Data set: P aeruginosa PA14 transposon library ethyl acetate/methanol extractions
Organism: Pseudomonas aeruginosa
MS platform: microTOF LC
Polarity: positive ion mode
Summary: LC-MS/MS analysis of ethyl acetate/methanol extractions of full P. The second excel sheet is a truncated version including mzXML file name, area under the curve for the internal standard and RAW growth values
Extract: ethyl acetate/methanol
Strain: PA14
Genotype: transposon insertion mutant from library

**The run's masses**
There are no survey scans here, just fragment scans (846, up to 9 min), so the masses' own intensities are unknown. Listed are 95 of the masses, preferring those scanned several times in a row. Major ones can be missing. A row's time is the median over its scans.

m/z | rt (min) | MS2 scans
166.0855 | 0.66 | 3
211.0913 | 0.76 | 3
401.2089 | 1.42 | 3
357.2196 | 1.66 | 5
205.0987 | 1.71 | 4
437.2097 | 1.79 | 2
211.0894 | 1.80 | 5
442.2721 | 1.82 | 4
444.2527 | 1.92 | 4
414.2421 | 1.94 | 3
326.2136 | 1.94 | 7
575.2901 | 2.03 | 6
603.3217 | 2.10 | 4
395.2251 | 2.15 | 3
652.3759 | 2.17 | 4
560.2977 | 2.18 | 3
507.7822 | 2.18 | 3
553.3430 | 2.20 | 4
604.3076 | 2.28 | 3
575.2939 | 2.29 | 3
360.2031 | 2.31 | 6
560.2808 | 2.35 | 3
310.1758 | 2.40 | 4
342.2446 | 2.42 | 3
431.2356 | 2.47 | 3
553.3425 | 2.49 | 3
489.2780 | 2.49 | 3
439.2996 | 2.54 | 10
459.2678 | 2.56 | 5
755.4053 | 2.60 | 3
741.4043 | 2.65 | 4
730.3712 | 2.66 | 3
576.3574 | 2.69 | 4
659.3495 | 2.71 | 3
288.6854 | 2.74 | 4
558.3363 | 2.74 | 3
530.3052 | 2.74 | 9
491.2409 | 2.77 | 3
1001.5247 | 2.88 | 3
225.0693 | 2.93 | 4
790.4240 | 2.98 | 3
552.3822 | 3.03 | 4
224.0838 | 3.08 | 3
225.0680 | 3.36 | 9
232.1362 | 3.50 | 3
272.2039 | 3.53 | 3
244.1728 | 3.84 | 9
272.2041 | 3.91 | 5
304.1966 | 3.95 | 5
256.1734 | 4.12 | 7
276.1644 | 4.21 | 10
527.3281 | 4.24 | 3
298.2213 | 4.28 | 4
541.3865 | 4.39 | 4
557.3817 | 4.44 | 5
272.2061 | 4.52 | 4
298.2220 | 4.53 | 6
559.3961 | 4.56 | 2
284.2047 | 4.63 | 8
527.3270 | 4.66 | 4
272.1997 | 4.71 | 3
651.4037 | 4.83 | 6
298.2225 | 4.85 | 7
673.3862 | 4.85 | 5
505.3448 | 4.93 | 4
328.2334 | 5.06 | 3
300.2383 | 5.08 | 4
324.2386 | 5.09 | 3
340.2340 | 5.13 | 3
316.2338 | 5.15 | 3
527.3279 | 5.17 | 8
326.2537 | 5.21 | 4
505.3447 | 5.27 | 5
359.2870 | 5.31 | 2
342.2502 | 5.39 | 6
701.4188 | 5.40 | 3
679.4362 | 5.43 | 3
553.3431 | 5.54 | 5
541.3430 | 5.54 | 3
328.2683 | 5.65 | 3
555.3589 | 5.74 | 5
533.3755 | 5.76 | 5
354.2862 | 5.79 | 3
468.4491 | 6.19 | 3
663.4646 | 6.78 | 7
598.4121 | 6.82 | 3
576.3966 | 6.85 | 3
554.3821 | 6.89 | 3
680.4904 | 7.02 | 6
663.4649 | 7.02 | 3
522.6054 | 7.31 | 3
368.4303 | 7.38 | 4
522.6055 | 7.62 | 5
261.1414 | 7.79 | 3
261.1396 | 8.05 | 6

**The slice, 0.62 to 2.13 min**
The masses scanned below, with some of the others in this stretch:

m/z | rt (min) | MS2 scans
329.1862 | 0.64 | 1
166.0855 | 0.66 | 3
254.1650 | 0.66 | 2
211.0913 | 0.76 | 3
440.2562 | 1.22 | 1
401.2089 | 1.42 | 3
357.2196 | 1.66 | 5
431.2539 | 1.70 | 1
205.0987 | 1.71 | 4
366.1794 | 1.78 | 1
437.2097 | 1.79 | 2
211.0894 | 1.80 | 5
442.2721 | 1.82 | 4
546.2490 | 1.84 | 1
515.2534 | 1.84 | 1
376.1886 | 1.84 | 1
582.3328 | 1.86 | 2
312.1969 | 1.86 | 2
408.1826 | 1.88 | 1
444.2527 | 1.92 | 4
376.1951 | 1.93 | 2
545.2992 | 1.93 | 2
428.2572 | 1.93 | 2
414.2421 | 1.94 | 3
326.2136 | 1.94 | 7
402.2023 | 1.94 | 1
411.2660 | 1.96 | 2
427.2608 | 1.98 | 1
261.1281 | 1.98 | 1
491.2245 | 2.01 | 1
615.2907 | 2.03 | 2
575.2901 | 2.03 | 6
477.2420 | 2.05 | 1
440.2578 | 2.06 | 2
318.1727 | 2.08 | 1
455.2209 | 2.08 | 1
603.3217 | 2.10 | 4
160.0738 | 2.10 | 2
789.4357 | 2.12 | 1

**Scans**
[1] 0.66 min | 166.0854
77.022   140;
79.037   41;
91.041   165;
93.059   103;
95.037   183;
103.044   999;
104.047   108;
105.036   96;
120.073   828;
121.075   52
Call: Ion formula probably C9H12NO2+. A better scan would help confirm this. Much of the strong signal is not assigned to this ion.

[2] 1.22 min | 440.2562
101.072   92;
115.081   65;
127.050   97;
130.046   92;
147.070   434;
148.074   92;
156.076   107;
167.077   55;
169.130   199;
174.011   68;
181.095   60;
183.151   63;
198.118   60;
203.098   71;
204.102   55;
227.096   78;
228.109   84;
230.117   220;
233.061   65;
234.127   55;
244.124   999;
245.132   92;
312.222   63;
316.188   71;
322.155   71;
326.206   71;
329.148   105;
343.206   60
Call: Likely formula C20H33N5O6 ([M+H]+, ion C20H34N5O6+). A better scan would help confirm this. (p = 0.85).
Structure candidates for C20H33N5O6 [M+H]+, most likely first:
  CC(C)C(NC(=O)C1CCCN1)C(=O)N1CCCC1C(=O)NC(CCC(N)=O)C(=O)O (in silico) 0.19
  none of these 0.81
Assigned peaks:
  m/z 101.072 C4H9N2O+
  m/z 127.050 C5H7N2O2+
  m/z 156.076 C6H10N3O2+
  m/z 183.151 C10H19N2O+
  m/z 204.102 C12H14NO2+
  m/z 228.109 C8H14N5O3+
  m/z 230.117 C14H16NO2+
  m/z 233.061 C16H9O2+
  m/z 234.127 C17H16N+
  m/z 244.124 C5H18N5O6+ (C15H16 lost)

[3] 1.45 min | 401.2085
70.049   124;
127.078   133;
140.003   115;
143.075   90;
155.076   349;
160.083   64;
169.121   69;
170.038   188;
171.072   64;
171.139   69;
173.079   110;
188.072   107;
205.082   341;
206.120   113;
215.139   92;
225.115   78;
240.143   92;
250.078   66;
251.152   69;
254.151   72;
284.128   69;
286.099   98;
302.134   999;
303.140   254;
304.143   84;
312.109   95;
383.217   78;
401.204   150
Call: Likely formula C17H28N4O7 ([M+H]+, ion C17H29N4O7+). A better scan would help confirm this. (p = 0.75).
Structure candidates for C17H28N4O7 [M+H]+, most likely first:
  CC(C)C(N)C(=O)N1CCCC1C(=O)NCC(=O)NC(CCC(=O)O)C(=O)O (in silico) 0.15
  none of these 0.85
Assigned peaks:
  m/z 171.139 C10H19O2+
  m/z 188.072 C11H10NO2+
  m/z 205.082 C7H13N2O5+ (C10H16N2O2 lost)
  m/z 206.120 C12H16NO2+ (C5H13N3O5 lost)
  m/z 215.139 C10H19N2O3+ (C7H10N2O4 lost)
  m/z 240.143 C9H22NO6+ (C8H7N3O lost)
  m/z 251.152 C12H19N4O2+ (C5H10O5 lost)
  m/z 254.151 C12H20N3O3+ (C5H9NO4 lost)
  m/z 302.134 C12H20N3O6+ (C5H9NO lost)
  m/z 312.109 C14H18NO7+ (C3H11N3 lost)
  m/z 401.204 precursor

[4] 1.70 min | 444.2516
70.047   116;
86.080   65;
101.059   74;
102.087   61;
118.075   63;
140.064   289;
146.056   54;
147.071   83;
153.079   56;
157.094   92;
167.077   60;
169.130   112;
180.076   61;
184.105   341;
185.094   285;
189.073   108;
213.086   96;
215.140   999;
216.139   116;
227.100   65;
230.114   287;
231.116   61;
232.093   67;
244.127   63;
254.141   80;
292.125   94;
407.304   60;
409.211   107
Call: Likely formula C19H33N5O7 ([M+H]+, ion C19H34N5O7+). A better scan would help confirm this. (p = 0.73).
Assigned peaks:
  m/z 101.059 C5H9O2+
  m/z 146.056 C4H8N3O3+
  m/z 180.076 C8H10N3O2+
  m/z 213.086 C9H13N2O4+
  m/z 215.140 C10H19N2O3+
  m/z 216.139 C14H18NO+
  m/z 227.100 C5H15N4O6+
  m/z 230.114 C9H16N3O4+
  m/z 232.093 C8H14N3O5+
  m/z 292.125 C9H18N5O6+ (C10H16O lost)
  m/z 409.211 C19H29N4O6+ (H2O + NH3 lost)

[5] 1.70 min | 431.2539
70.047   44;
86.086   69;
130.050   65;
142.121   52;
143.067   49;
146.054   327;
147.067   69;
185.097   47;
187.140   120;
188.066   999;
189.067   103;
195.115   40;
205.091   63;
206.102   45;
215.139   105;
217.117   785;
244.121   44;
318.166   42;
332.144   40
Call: Ion formula probably C24H35N2O5+. A better scan would help confirm this. (p = 0.73).
Assigned peaks:
  m/z 130.050 C5H8NO3+
  m/z 185.097 C13H13O+
  m/z 195.115 C15H15+
  m/z 206.102 C8H16NO5+
  m/z 215.139 C10H19N2O3+
  m/z 217.117 C9H17N2O4+
  m/z 318.166 C18H24NO4+ (C6H11NO lost)

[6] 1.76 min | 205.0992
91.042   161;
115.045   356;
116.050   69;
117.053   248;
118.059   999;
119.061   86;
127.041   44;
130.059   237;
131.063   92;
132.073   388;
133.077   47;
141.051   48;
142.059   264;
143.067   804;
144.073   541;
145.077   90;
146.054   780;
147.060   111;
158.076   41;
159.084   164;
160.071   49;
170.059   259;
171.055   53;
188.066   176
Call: Ion formula probably C11H13N2O2+. Much of the strong signal is not assigned to this ion.

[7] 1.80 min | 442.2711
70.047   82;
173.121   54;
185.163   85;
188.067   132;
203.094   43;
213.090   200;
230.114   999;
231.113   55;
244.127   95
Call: Ion formula probably C20H36N5O6+. A better scan would help confirm this. (p = 0.75).
Structure candidates for C20H35N5O6 [M+H]+, most likely first:
  CCC(C)C(N)C(=O)NC(C(=O)N1CCCC1C(=O)NC(CC(N)=O)C(=O)O)C(C)C (in silico) 0.07
  CC(C)CC(N)C(=O)NC(C(=O)N1CCCC1C(=O)NC(CC(N)=O)C(=O)O)C(C)C (in silico) 0.03
  none of these 0.90
Assigned peaks:
  m/z 188.067 C6H10N3O4+
  m/z 213.090 C14H13O2+
  m/z 230.114 C9H16N3O4+
  m/z 231.113 C13H15N2O2+

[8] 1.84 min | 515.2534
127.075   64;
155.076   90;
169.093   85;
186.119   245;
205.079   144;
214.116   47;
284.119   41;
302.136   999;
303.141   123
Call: Likely formula C21H34N6O9 ([M+H]+, ion C21H35N6O9+). (p = 0.89).
Structure candidates for C21H34N6O9 [M+H]+, most likely first:
  CC(C)C(NC(=O)C(N)CC(N)=O)C(=O)N1CCCC1C(=O)NCC(=O)NC(CCC(=O)O)C(=O)O (in silico) 0.13
  none of these 0.87
Assigned peaks:
  m/z 127.075 C7H11O2+
  m/z 284.119 C7H18N5O7+

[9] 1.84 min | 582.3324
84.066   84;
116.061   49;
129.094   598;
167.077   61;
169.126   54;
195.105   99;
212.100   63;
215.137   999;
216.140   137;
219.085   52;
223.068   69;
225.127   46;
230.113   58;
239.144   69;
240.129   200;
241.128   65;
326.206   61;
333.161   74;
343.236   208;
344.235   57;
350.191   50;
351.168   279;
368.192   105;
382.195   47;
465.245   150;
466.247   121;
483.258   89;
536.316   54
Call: Likely formula C26H43N7O8 ([M+H]+, ion C26H44N7O8+). A better scan would help confirm this. (p = 0.74).
Assigned peaks:
  m/z 223.068 C5H11N4O6+
  m/z 225.127 C16H17O+
  m/z 240.129 C6H18N5O5+
  m/z 351.168 C16H23N4O5+
  m/z 483.258 C21H35N6O7+ (C5H9NO lost)
  m/z 536.316 C25H42N7O6+ (CH2O2 lost)

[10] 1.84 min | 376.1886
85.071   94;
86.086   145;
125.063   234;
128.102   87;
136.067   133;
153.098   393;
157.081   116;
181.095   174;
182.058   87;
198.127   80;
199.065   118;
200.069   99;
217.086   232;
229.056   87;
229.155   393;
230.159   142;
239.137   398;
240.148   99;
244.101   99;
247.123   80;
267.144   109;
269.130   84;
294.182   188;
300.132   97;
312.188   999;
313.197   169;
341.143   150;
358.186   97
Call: Ion formula probably C19H26N3O5+. A better scan would help confirm this. Much of the strong signal is not assigned to this ion.

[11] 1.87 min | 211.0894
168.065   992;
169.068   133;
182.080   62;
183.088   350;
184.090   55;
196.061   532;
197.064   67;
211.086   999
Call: Ion formula probably C13H11N2O+. A better scan would help confirm this.

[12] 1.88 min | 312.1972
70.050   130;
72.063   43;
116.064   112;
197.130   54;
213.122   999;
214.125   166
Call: Ion formula probably C20H26NO2+. A better scan would help confirm this. Much of the strong signal is not assigned to this ion.

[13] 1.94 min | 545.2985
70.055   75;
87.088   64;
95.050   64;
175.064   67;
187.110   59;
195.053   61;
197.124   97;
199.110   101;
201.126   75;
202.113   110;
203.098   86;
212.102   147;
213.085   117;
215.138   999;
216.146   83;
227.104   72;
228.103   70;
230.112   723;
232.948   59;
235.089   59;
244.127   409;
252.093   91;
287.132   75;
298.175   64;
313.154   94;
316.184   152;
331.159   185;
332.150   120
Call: Likely formula C23H40N6O9 ([M+H]+, ion C23H41N6O9+). (p = 0.93). Class: Carboxylic acids and derivatives. A better scan would help confirm this.
Structure candidates for C23H40N6O9 [M+H]+, most likely first:
  CC(C)C(NC(=O)C1CCCN1C(=O)C(NC(=O)C(CCC(N)=O)NC(=O)C(N)C(C)O)C(C)O)C(=O)O (in silico) 0.19
  none of these 0.81
Assigned peaks:
  m/z 95.050 C6H7O+
  m/z 197.124 C5H17N4O4+
  m/z 201.126 C14H17O+
  m/z 212.102 C9H14N3O3+
  m/z 215.138 C10H19N2O3+
  m/z 216.146 C8H18N5O2+
  m/z 228.103 C14H14NO2+
  m/z 235.089 C15H11N2O+
  m/z 252.093 C6H14N5O6+
  m/z 313.154 C13H21N4O5+

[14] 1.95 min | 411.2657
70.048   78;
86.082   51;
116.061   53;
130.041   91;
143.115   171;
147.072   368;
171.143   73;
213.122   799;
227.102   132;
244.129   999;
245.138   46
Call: [M+H]+ of C20H34N4O5; a weak lead is CC(C)C(N)C(=O)NC(C(=O)N1CCCC1C(=O)N1CCCC1C(=O)O)C(C)C or something close to it. A better scan would help confirm this. (p = 0.58).
Assigned peaks:
  m/z 213.122 C10H17N2O3+ (C10H18N2O2 lost)
  m/z 227.102 C10H15N2O4+ (C10H20N2O lost)
  m/z 244.129 C10H18N3O4+ (C10H17NO lost)
  m/z 245.138 C12H21O5+ (C8H14N4 lost)

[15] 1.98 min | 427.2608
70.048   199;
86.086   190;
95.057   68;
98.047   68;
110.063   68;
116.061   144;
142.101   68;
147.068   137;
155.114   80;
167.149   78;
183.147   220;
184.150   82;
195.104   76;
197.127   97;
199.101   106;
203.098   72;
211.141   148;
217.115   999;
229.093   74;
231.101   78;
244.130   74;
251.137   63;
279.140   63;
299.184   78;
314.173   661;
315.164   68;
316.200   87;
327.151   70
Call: Ion formula probably C20H35N4O6+. A better scan would help confirm this. Much of the strong signal is not assigned to this ion.

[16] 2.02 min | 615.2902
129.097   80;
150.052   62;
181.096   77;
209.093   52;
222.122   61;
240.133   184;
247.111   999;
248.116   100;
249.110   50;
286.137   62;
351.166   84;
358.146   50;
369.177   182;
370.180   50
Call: Likely formula C26H42N6O9S ([M+H]+, ion C26H43N6O9S+). (p = 0.87). Class: Polypeptides.
Structure candidates for C26H42N6O9S [M+H]+, most likely first:
  CSCCC(NC(=O)C1CCCN1C(=O)C(CCC(=O)O)NC(=O)C(CCCCN)NC(=O)C1CCC(=O)N1)C(=O)O (in silico) 0.23
  none of these 0.77
Assigned peaks:
  m/z 209.093 C10H13N2O3+
  m/z 240.133 C11H18N3O3+

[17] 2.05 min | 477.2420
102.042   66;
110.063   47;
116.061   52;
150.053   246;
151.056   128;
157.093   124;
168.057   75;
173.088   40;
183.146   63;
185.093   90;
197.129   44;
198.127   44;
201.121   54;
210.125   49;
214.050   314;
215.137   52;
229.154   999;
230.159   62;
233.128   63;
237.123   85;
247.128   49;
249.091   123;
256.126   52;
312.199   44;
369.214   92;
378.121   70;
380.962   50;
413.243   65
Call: Likely formula C20H36N4O7S ([M+H]+, ion C20H37N4O7S+). A better scan would help confirm this. (p = 0.83).
Structure candidates for C20H36N4O7S [M+H]+, most likely first:
  CCC(C)C(NC(=O)C1CCCN1C(=O)C(CCS(C)=O)NC(=O)C(N)C(C)O)C(=O)O (in silico) 0.07
  CC(C)CC(NC(=O)C1CCCN1C(=O)C(CCS(C)=O)NC(=O)C(N)C(C)O)C(=O)O (in silico) 0.03
  none of these 0.90
Assigned peaks:
  m/z 185.093 C8H13N2O3+
  m/z 197.129 C10H17N2O2+
  m/z 198.127 C14H16N+
  m/z 215.137 C10H19N2O3+
  m/z 229.154 C11H21N2O3+
  m/z 233.128 C13H17N2O2+
  m/z 237.123 C12H17N2O3+

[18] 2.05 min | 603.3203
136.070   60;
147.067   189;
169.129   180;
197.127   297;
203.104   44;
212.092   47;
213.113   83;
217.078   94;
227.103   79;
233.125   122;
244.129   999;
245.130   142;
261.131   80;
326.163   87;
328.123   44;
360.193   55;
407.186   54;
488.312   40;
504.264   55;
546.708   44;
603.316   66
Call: [M+H]+ of C29H42N6O8; a weak lead is CC(C)C(N)C(=O)N1CCCC1C(=O)NC(Cc1ccc(O)cc1)C(=O)N1CCCC1C(=O)NC(CCC(N)=O)C(=O)O or something close to it. A better scan would help confirm this. (p = 0.60).
Assigned peaks:
  m/z 147.067 C7H7N4+
  m/z 233.125 C8H17N4O4+
  m/z 244.129 C10H18N3O4+
  m/z 328.123 C12H18N5O6+
  m/z 488.312 C27H42N3O5+ (C2HN3O3 lost)
  m/z 603.316 precursor

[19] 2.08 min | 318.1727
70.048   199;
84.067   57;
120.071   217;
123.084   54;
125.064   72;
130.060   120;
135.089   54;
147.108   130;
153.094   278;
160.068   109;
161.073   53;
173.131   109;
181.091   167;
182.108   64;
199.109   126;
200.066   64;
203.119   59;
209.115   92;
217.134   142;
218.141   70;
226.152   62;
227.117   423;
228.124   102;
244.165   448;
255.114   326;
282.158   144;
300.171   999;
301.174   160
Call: Ion formula probably C18H24NO4+. A better scan would help confirm this. Much of the strong signal is not assigned to this ion.

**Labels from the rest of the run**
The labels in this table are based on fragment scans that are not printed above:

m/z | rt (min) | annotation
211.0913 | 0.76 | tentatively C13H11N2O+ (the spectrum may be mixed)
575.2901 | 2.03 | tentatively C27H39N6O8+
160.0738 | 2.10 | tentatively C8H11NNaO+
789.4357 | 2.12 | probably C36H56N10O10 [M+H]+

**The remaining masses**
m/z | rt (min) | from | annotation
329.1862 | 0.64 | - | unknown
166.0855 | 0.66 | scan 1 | tentatively C9H12NO2+ (the spectrum may be mixed)
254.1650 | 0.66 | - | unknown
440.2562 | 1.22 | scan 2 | probably C20H33N5O6 [M+H]+
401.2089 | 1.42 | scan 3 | probably C17H28N4O7 [M+H]+
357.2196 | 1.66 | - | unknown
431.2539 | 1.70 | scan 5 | tentatively C24H35N2O5+
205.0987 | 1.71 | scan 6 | tentatively C11H13N2O2+ (the spectrum may be mixed)
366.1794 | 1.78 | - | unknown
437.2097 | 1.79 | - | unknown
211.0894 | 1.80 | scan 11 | tentatively C13H11N2O+
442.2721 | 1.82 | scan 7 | tentatively C20H36N5O6+
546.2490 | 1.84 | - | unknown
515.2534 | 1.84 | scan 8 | probably C21H34N6O9 [M+H]+
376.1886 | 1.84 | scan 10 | tentatively C19H26N3O5+ (the spectrum may be mixed)
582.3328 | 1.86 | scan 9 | probably C26H43N7O8 [M+H]+
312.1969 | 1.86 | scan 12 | tentatively C20H26NO2+ (the spectrum may be mixed)
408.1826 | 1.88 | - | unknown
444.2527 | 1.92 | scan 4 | probably C19H33N5O7 [M+H]+
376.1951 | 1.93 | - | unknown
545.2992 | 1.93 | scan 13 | probably C23H40N6O9 [M+H]+
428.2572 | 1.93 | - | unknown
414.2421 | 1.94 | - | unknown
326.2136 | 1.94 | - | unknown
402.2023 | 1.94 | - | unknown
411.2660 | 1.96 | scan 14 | tentatively CC(C)C(N)C(=O)NC(C(=O)N1CCCC1C(=O)N1CCCC1C(=O)O)C(C)C or an isomer, C20H34N4O5 [M+H]+
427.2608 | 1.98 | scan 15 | tentatively C20H35N4O6+ (the spectrum may be mixed)
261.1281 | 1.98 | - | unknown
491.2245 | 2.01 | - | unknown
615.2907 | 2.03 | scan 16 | probably C26H42N6O9S [M+H]+
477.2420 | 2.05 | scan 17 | probably C20H36N4O7S [M+H]+
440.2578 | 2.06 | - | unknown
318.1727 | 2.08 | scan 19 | tentatively C18H24NO4+ (the spectrum may be mixed)
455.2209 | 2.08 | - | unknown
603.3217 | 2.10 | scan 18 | tentatively CC(C)C(N)C(=O)N1CCCC1C(=O)NC(Cc1ccc(O)cc1)C(=O)N1CCCC1C(=O)NC(CCC(N)=O)C(=O)O or an isomer, C29H42N6O8 [M+H]+